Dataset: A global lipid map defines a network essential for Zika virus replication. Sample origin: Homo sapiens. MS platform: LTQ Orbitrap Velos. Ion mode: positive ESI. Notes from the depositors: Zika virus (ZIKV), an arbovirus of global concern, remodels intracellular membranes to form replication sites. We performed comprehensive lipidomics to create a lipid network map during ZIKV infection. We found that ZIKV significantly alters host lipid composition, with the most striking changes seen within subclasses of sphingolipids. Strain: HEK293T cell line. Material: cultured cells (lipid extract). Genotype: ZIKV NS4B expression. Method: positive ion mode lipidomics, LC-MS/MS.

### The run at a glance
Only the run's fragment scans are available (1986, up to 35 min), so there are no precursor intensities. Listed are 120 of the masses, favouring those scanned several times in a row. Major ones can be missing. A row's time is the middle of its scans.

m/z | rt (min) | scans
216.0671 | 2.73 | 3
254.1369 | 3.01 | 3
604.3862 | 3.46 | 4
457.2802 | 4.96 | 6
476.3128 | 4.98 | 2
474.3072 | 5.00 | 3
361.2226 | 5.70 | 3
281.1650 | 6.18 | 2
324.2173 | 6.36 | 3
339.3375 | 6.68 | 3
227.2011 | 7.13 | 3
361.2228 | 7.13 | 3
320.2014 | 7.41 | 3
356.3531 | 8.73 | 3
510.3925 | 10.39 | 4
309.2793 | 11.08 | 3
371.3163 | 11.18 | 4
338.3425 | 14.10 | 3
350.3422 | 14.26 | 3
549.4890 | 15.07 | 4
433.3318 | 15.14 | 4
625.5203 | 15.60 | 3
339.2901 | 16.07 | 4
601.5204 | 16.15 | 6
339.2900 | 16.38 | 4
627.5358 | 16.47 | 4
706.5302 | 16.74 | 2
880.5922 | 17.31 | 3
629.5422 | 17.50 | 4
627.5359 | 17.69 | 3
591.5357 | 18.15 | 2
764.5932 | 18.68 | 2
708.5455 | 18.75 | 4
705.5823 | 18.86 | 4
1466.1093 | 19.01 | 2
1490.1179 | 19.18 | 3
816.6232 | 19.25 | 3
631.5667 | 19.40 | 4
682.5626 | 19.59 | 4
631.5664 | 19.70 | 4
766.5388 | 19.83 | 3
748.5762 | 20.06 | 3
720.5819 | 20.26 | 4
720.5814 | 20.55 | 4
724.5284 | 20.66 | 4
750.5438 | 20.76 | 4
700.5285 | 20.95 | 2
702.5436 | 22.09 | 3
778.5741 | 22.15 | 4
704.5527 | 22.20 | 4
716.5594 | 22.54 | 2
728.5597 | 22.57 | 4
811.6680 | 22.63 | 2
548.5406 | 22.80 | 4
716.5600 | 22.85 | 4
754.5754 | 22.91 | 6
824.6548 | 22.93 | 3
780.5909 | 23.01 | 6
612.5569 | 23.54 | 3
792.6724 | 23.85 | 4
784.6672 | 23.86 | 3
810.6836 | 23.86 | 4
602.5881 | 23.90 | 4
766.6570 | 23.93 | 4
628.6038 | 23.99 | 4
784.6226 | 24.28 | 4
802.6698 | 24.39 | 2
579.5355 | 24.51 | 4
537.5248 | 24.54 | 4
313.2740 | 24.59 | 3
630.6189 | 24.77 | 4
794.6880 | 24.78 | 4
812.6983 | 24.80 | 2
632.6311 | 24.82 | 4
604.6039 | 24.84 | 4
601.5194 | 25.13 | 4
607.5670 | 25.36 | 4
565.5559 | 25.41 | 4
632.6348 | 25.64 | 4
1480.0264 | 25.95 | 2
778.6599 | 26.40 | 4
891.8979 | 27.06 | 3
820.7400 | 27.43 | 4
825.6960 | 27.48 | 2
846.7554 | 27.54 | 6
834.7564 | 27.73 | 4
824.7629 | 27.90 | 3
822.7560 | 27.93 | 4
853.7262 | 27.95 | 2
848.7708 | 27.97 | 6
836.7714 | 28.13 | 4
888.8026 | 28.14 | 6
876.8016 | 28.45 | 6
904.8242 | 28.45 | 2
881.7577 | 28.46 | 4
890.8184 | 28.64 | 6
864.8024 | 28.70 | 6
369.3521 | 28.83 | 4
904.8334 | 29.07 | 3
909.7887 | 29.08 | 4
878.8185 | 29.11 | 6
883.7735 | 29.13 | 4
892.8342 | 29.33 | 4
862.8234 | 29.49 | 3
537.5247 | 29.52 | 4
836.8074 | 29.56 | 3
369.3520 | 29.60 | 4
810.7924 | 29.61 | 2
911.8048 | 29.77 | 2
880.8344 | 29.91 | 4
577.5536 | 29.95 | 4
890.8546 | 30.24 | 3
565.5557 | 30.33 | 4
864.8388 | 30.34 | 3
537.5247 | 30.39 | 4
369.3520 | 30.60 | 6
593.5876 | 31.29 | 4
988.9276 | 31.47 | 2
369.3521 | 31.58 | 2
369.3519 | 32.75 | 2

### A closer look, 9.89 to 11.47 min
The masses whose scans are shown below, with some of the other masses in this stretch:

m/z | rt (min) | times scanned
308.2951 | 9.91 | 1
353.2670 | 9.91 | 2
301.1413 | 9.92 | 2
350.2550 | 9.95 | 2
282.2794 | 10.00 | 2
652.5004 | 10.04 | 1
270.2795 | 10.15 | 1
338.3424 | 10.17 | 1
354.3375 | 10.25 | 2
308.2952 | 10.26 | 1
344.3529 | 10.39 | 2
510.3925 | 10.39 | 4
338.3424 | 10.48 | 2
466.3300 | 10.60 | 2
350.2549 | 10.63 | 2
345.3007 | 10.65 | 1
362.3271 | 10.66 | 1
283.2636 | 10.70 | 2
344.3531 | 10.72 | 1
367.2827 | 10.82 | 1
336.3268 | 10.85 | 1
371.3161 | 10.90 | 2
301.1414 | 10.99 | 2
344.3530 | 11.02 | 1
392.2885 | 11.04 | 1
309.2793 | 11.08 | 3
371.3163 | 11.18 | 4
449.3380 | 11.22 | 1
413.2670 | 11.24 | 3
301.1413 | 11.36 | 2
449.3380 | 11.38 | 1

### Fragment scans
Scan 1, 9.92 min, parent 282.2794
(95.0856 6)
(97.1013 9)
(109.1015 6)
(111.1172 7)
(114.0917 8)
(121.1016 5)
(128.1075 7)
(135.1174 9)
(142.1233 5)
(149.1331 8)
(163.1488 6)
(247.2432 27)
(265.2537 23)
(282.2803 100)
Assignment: A weak lead: FA 18:1 amide, C18H35NO, [M+H]+.
Peak formulas, by exact mass: 95.0856 = C7H11+; 97.1013 = C7H13+; 109.1015 = C8H13+; 111.1172 = C8H15+; 114.0917 = C6H12NO+; 121.1016 = C9H13+; 128.1075 = C7H14NO+; 135.1174 = C10H15+; 142.1233 = C8H16NO+; 149.1331 = C11H17+; 247.2432 = C18H31+; 265.2537 = C18H33O+; 282.2803 = C18H36NO+ (precursor)

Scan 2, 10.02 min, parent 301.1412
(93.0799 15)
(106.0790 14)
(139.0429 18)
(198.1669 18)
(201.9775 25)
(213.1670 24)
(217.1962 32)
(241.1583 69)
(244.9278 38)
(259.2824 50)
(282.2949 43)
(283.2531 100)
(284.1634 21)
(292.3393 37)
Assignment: Best ion formula, uncertain: C16H22NaO4+. Some main peaks are unassigned, so the spectrum may be mixed.

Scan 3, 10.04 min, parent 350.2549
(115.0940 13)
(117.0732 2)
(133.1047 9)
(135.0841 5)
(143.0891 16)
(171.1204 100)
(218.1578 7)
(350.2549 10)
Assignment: Candidate ion formulas, none certain: C18H40NOS2+ 0.17.

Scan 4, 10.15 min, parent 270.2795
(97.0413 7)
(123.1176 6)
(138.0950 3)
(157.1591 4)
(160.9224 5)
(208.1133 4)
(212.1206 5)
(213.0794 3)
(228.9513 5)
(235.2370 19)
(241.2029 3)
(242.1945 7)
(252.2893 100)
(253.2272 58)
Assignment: Best ion formula, uncertain: C17H36NO+. Some main peaks are unassigned, so the spectrum may be mixed.

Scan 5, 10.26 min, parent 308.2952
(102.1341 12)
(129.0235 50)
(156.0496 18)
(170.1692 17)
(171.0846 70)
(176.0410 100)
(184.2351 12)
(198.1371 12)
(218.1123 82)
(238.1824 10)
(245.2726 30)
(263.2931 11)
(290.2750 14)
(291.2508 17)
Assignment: Best ion formula, uncertain: C20H38NO+. This scan alone may not settle the call. Some main peaks are unassigned, so the spectrum may be mixed.

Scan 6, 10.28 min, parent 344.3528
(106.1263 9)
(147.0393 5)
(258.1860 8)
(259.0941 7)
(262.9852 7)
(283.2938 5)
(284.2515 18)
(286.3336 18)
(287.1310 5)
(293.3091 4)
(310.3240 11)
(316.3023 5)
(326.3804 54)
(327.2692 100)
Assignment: Best ion formula, uncertain: C21H46NO2+.

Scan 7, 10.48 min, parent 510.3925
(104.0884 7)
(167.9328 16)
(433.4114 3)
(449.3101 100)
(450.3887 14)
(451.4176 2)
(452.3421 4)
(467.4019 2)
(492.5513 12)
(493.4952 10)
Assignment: Best ion formula, uncertain: C26H57NO6P+. Some main peaks are unassigned, so the spectrum may be mixed.

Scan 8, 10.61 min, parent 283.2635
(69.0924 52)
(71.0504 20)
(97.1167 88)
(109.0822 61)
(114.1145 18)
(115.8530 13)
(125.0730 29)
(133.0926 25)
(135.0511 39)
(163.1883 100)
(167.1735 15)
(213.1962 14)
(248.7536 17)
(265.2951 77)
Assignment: Best ion formula, uncertain: C18H35O2+. Some main peaks are unassigned, so the spectrum may be mixed.

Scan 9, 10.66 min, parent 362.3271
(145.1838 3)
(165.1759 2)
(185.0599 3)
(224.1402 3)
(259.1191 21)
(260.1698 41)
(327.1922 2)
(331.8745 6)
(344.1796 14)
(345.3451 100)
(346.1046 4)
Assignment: Best ion formula, uncertain: C20H44NO4+. Another ion of the same compound would help confirm this. Some main peaks are unassigned, so the spectrum may be mixed.

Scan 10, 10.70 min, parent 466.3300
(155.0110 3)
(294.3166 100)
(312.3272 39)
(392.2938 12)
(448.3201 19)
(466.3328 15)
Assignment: Likely formula C23H48NO6P ([M+H]+, ion C23H49NO6P+). Likely class: Glycerophospholipids.
Peak formulas, by exact mass: 294.3166 = C20H40N+; 312.3272 = C20H42NO+; 392.2938 = C20H43NO4P+; 448.3201 = C23H47NO5P+; 466.3328 = C23H49NO6P+ (precursor)

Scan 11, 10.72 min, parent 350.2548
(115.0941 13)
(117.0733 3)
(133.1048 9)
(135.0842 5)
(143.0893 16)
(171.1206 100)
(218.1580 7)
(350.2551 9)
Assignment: Candidate ion formulas, none certain: C18H40NOS2+ 0.17.

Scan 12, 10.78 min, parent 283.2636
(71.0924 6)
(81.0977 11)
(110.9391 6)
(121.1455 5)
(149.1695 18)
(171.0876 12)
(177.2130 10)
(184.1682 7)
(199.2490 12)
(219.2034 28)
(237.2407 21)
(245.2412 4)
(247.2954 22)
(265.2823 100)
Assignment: Best ion formula, uncertain: C18H35O2+. Some main peaks are unassigned, so the spectrum may be mixed.

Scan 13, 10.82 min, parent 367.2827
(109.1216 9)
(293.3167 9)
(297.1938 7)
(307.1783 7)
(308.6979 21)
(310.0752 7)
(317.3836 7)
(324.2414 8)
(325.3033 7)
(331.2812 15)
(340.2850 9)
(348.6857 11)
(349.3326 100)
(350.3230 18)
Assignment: Best ion formula, uncertain: C20H40NaO4+. Another ion of the same compound would help confirm this. Some main peaks are unassigned, so the spectrum may be mixed.

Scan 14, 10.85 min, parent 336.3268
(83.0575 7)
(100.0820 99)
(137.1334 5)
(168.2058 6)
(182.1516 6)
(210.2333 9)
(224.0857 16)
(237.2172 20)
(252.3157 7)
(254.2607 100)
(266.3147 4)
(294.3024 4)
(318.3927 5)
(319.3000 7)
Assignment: Best ion formula, uncertain: C22H42NO+.

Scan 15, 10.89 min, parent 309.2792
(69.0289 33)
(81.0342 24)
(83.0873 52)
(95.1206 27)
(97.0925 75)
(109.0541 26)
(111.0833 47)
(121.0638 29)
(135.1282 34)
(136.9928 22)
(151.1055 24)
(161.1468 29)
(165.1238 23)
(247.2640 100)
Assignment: Best ion formula, uncertain: C20H37O2+. Some main peaks are unassigned, so the spectrum may be mixed.

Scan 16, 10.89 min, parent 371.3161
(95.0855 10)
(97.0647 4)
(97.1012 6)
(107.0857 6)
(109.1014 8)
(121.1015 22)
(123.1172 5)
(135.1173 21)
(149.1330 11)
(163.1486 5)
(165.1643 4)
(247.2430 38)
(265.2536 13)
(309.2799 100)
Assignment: Likely formula C22H42O4 ([M+H]+, ion C22H43O4+). Likely class: Fatty Acyls.
Candidates for C22H42O4 [M+H]+, with the chance of each: 2-(2-hydroxyethoxy)ethyl (Z)-octadec-9-enoate, CCCCCCCCC=CCCCCCCCC(=O)OCCOCCO 0.48; none of these 0.52
Peak formulas, by exact mass: 95.0855 = C7H11+; 97.0647 = C6H9O+; 97.1012 = C7H13+; 107.0857 = C8H11+; 109.1014 = C8H13+; 121.1015 = C9H13+; 123.1172 = C9H15+; 135.1173 = C10H15+; 149.1330 = C11H17+; 163.1486 = C12H19+; 265.2536 = C18H33O+; 309.2799 = C20H37O2+

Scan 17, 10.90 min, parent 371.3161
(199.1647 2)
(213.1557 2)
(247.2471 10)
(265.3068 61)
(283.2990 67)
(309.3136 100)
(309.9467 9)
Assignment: Ion formula C22H43O4+; adduct and structure open. This scan alone may not settle the call.

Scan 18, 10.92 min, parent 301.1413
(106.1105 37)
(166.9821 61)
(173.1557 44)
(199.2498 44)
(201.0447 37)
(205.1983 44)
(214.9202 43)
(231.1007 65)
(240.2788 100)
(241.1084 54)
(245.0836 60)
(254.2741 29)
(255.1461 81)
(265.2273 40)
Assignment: Best ion formula, uncertain: C16H22NaO4+.

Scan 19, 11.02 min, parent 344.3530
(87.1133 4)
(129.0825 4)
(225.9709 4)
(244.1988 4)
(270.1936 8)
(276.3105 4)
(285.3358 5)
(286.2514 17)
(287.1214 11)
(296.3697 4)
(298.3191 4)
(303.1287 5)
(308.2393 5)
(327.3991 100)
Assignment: Best ion formula, uncertain: C21H46NO2+. This scan alone may not settle the call. Some main peaks are unassigned, so the spectrum may be mixed.

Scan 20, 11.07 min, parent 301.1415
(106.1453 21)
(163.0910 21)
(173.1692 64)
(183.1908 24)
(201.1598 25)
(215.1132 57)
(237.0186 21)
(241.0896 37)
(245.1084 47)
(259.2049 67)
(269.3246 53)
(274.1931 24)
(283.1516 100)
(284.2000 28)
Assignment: Ion formula C16H22NaO4+; adduct and structure open. Another ion of the same compound would help confirm this.

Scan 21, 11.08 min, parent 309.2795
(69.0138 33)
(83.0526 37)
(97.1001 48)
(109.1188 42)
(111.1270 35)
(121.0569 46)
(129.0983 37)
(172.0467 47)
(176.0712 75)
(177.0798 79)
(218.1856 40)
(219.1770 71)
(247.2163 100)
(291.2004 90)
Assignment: Best ion formula, uncertain: C20H37O2+. Some main peaks are unassigned, so the spectrum may be mixed.

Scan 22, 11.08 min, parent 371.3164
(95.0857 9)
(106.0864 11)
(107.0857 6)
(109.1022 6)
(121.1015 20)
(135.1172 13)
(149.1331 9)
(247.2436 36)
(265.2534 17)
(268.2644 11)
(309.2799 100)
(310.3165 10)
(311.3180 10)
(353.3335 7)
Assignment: Likely formula C22H42O4 ([M+H]+, ion C22H43O4+). Likely class: Fatty Acyls.
Candidates for C22H42O4 [M+H]+, with the chance of each: 2-(2-hydroxyethoxy)ethyl (Z)-octadec-9-enoate, CCCCCCCCC=CCCCCCCCC(=O)OCCOCCO 0.48; none of these 0.52
Peak formulas, by exact mass: 95.0857 = C7H11+; 107.0857 = C8H11+; 109.1022 = C8H13+; 121.1015 = C9H13+; 135.1172 = C10H15+; 149.1331 = C11H17+; 265.2534 = C18H33O+; 309.2799 = C20H37O2+

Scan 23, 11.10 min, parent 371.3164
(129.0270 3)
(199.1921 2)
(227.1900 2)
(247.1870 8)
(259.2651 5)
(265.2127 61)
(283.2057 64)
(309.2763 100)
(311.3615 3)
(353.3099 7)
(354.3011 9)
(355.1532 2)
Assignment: Ion formula C22H43O4+; adduct and structure open. This scan alone may not settle the call. Some main peaks are unassigned, so the spectrum may be mixed.

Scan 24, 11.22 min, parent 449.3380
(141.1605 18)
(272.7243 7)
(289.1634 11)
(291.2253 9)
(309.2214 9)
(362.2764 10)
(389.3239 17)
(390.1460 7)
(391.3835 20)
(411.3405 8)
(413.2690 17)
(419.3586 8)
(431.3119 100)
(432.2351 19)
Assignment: Best ion formula, uncertain: C26H45N2O4+. This scan alone may not settle the call. Some main peaks are unassigned, so the spectrum may be mixed.

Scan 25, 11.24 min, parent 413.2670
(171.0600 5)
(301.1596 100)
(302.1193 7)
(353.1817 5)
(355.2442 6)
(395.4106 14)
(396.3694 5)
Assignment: Best ion formula, uncertain: C24H38NaO4+. Another ion of the same compound would help confirm this. Some main peaks are unassigned, so the spectrum may be mixed.

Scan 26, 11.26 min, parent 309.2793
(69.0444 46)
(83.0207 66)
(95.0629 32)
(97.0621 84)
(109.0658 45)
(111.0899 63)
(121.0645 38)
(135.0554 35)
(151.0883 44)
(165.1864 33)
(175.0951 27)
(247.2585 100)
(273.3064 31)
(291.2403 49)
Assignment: Best ion formula, uncertain: C20H37O2+. Some main peaks are unassigned, so the spectrum may be mixed.

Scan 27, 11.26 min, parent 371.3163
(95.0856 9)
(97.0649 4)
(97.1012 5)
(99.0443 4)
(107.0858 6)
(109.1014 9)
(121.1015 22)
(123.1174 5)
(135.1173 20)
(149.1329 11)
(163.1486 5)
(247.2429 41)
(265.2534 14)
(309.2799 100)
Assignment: Likely formula C22H42O4 ([M+H]+, ion C22H43O4+). Likely class: Fatty Acyls.
Candidates for C22H42O4 [M+H]+, with the chance of each: 2-(2-hydroxyethoxy)ethyl (Z)-octadec-9-enoate, CCCCCCCCC=CCCCCCCCC(=O)OCCOCCO 0.48; none of these 0.52
Peak formulas, by exact mass: 95.0856 = C7H11+; 97.0649 = C6H9O+; 97.1012 = C7H13+; 107.0858 = C8H11+; 109.1014 = C8H13+; 121.1015 = C9H13+; 123.1174 = C9H15+; 135.1173 = C10H15+; 149.1329 = C11H17+; 163.1486 = C12H19+; 265.2534 = C18H33O+; 309.2799 = C20H37O2+

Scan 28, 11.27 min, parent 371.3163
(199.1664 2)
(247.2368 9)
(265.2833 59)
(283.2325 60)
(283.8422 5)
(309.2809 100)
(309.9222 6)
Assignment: Best ion formula, uncertain: C22H43O4+. Some main peaks are unassigned, so the spectrum may be mixed.

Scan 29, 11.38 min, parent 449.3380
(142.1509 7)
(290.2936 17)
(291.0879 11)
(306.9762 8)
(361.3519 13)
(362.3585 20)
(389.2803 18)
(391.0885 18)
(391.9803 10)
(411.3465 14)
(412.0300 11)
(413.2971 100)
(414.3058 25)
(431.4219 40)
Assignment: Best ion formula, uncertain: C26H45N2O4+. Some main peaks are unassigned, so the spectrum may be mixed.

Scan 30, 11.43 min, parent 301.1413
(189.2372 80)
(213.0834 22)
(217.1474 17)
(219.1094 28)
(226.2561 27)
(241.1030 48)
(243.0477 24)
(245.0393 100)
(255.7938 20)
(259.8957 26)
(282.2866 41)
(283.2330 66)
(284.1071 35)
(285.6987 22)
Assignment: Ion formula C16H22NaO4+; adduct and structure open. This scan alone may not settle the call. Some main peaks are unassigned, so the spectrum may be mixed.

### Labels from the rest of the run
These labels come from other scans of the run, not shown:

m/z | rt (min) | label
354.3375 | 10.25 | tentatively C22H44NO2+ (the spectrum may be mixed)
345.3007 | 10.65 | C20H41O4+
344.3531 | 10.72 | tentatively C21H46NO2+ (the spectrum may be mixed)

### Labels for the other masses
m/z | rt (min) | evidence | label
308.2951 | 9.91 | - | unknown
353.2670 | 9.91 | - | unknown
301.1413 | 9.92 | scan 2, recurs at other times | tentatively C16H22NaO4+ (the spectrum may be mixed) (perhaps background, or a peak's tail)
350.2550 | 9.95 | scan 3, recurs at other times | unknown (perhaps background, or a peak's tail)
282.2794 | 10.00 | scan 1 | tentatively FA 18:1 amide, C18H35NO [M+H]+, usually a lab contaminant
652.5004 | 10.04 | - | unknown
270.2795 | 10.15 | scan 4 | tentatively C17H36NO+ (the spectrum may be mixed)
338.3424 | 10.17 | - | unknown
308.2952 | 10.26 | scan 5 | tentatively C20H38NO+ (the spectrum may be mixed)
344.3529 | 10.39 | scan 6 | tentatively C21H46NO2+
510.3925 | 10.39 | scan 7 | tentatively C26H57NO6P+ (the spectrum may be mixed)
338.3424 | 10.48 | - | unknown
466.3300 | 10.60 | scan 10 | probably C23H48NO6P [M+H]+
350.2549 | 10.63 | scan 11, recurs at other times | unknown (perhaps background, or a peak's tail)
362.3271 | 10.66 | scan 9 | tentatively C20H44NO4+ (the spectrum may be mixed)
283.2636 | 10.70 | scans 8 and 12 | tentatively C18H35O2+ (the spectrum may be mixed)
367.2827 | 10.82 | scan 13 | tentatively C20H40NaO4+ (the spectrum may be mixed)
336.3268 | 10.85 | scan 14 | tentatively C22H42NO+
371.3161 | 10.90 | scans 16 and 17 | probably C22H42O4 [M+H]+
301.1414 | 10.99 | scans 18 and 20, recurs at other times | tentatively C16H22NaO4+ (perhaps background, or a peak's tail)
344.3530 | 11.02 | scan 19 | tentatively C21H46NO2+ (the spectrum may be mixed)
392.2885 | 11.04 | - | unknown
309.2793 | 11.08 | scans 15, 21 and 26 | tentatively C20H37O2+ (the spectrum may be mixed)
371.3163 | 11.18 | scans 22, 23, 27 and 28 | probably C22H42O4 [M+H]+
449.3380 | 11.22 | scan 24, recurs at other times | tentatively C26H45N2O4+ (the spectrum may be mixed) (perhaps background, or a peak's tail)
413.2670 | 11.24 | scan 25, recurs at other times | tentatively C24H38NaO4+ (the spectrum may be mixed) (perhaps background, or a peak's tail)
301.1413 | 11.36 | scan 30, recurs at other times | probably C16H22NaO4+ (the spectrum may be mixed) (perhaps background, or a peak's tail)
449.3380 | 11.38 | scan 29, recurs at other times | tentatively C26H45N2O4+ (the spectrum may be mixed) (perhaps background, or a peak's tail)